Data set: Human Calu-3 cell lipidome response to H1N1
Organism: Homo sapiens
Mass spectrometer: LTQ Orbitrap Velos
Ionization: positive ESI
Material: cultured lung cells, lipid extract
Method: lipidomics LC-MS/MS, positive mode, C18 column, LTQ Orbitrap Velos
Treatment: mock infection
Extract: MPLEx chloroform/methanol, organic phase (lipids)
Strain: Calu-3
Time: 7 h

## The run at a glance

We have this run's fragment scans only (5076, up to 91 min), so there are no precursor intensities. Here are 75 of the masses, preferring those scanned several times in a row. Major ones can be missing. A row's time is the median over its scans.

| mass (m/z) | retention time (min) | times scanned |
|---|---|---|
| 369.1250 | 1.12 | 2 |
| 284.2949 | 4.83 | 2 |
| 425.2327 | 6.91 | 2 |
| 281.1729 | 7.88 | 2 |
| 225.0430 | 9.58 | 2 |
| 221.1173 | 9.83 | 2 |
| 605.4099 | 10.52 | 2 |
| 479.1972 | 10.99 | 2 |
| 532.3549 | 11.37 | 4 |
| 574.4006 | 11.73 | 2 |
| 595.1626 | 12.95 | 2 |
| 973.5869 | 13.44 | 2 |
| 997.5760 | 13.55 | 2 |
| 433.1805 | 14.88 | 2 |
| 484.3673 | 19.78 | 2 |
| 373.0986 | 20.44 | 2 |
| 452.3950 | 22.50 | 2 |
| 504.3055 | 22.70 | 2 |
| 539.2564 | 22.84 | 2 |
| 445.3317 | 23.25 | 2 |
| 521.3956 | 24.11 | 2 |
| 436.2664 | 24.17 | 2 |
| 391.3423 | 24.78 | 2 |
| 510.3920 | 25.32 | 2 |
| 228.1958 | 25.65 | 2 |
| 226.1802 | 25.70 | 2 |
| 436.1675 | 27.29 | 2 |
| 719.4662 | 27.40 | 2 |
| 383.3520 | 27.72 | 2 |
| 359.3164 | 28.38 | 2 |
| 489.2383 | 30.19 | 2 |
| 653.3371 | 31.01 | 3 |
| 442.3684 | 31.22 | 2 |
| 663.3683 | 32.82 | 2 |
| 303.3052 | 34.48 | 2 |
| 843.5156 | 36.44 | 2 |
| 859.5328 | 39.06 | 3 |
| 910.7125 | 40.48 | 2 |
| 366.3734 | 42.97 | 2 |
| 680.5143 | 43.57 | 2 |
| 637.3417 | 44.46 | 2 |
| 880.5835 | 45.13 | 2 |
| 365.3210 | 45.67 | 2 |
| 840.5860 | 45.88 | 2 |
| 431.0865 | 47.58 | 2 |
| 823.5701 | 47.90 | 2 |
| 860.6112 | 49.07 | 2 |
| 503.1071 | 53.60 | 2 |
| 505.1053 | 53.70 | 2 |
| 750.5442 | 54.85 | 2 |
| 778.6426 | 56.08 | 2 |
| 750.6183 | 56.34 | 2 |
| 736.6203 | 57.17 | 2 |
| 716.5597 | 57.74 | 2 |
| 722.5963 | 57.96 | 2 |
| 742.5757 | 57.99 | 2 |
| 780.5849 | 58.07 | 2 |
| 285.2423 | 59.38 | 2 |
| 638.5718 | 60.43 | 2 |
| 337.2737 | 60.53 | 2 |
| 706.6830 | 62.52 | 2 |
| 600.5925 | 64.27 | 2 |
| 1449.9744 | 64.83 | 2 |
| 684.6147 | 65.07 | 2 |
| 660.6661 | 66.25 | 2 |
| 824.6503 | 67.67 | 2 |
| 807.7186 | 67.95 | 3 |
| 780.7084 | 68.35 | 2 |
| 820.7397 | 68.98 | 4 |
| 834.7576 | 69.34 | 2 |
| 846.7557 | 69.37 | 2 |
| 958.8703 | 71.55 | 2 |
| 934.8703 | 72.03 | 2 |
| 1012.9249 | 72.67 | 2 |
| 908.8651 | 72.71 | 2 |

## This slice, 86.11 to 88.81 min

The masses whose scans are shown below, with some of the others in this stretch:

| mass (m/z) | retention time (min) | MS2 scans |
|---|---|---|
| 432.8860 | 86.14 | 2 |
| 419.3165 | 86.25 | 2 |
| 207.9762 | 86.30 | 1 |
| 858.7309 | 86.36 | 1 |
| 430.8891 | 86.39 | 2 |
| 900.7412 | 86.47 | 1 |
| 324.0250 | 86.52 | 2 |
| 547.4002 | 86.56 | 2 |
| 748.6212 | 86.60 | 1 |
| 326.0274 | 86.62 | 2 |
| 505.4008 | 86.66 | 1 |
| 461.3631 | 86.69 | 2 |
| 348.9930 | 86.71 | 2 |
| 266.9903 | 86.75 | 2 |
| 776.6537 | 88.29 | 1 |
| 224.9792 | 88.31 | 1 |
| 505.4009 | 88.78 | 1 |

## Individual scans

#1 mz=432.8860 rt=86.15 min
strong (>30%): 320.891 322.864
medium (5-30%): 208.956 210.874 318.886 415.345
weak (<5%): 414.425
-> Reads as inorganic or metal-containing ion. A better scan would help confirm this.

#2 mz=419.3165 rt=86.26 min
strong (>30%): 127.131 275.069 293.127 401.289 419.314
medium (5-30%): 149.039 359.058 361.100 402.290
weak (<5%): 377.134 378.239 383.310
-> Tentative composition C26H43O4+. A better scan would help confirm this. Some main peaks are unassigned, so the spectrum may be mixed.

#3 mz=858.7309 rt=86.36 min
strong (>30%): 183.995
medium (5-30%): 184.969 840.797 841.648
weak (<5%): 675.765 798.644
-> Tentative composition C50H101NO7P+. Another ion of the same compound would help confirm this.

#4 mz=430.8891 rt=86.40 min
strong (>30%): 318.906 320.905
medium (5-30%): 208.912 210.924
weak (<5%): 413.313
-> Reads as inorganic or metal-containing ion.

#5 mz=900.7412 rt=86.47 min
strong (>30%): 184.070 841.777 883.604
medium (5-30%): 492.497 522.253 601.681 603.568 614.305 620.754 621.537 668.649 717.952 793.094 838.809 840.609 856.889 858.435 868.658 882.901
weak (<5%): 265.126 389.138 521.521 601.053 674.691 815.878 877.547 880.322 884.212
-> Tentative composition C52H103NO8P+.

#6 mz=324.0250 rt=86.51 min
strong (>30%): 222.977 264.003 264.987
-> Precursor loses C2H4O2 to 264.003. Formula candidates: C8H16KNO8P+ 0.33. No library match.

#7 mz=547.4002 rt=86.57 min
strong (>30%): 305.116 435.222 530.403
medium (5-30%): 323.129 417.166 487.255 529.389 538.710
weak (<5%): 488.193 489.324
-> Composition C33H55O6+; not identified further. A better scan would help confirm this. Some main peaks are unassigned, so the spectrum may be mixed.

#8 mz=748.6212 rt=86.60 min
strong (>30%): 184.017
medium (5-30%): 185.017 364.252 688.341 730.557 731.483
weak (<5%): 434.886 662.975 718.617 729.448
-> Tentative composition C42H87NO7P+.
Peak assignments:
184.017: C7H7NO3P+

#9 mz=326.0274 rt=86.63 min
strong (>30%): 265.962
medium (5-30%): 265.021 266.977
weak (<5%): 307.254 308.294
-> Reads as inorganic or metal-containing ion.

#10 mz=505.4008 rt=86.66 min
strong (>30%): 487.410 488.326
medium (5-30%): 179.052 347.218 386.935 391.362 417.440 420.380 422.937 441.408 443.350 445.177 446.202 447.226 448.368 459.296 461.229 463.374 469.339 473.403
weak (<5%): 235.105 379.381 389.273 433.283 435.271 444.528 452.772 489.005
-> Tentative composition C30H53N2O4+. A better scan would help confirm this.

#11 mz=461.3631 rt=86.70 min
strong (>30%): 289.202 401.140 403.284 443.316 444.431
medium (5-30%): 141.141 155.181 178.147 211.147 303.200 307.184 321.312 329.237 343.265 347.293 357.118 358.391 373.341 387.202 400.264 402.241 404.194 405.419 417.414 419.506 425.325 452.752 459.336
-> Tentative composition C29H49O4+.

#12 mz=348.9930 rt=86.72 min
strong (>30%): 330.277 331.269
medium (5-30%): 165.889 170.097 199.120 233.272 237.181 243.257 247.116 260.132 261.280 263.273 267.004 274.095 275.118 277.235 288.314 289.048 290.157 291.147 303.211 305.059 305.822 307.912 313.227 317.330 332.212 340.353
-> Reads as inorganic or metal-containing ion. A better scan would help confirm this.

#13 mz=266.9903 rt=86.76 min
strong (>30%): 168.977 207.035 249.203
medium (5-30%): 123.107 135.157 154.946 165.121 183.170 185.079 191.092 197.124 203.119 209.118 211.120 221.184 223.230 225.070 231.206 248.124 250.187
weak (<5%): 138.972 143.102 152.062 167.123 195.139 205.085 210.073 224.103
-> Reads as inorganic or metal-containing ion. A better scan would help confirm this.

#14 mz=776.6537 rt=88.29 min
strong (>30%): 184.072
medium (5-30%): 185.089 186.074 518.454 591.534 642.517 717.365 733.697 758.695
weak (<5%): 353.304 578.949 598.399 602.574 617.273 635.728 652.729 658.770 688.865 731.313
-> ether phosphatidylcholine; PC O-36:0; C44H90NO7P; [M+H]+. Sum composition; the individual chains are not resolved.

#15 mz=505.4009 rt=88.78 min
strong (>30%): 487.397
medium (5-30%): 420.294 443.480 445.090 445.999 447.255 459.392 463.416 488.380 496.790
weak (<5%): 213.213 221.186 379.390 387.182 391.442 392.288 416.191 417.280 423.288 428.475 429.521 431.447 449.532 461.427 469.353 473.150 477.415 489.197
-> Tentative composition C30H53N2O4+.

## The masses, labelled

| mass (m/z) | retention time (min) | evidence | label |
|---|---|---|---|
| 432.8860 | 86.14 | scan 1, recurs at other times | probably an inorganic or metal-containing ion (perhaps background, or a peak's tail) |
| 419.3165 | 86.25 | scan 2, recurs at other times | tentatively C26H43O4+ (the spectrum may be mixed) (perhaps background, or a peak's tail) |
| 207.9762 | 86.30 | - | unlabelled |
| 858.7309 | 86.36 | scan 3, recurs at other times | tentatively C50H101NO7P+ (perhaps background, or a peak's tail) |
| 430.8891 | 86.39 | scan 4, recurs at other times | probably an inorganic or metal-containing ion (perhaps background, or a peak's tail) |
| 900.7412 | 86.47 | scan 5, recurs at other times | tentatively C52H103NO8P+ (perhaps background, or a peak's tail) |
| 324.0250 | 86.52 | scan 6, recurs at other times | unlabelled (perhaps background, or a peak's tail) |
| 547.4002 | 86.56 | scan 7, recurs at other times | probably C33H55O6+ (the spectrum may be mixed) (perhaps background, or a peak's tail) |
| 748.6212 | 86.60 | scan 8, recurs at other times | tentatively C42H87NO7P+ (perhaps background, or a peak's tail) |
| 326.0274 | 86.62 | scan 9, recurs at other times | probably an inorganic or metal-containing ion (perhaps background, or a peak's tail) |
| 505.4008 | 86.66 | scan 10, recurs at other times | tentatively C30H53N2O4+ (perhaps background, or a peak's tail) |
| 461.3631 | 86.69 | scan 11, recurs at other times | tentatively C29H49O4+ (perhaps background, or a peak's tail) |
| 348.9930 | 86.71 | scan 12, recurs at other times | probably an inorganic or metal-containing ion (perhaps background, or a peak's tail) |
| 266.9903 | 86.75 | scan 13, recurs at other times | probably an inorganic or metal-containing ion (perhaps background, or a peak's tail) |
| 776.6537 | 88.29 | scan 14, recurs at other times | PC O-36:0, C44H90NO7P [M+H]+ (perhaps background, or a peak's tail) |
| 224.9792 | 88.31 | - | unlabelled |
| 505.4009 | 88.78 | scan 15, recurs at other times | tentatively C30H53N2O4+ (perhaps background, or a peak's tail) |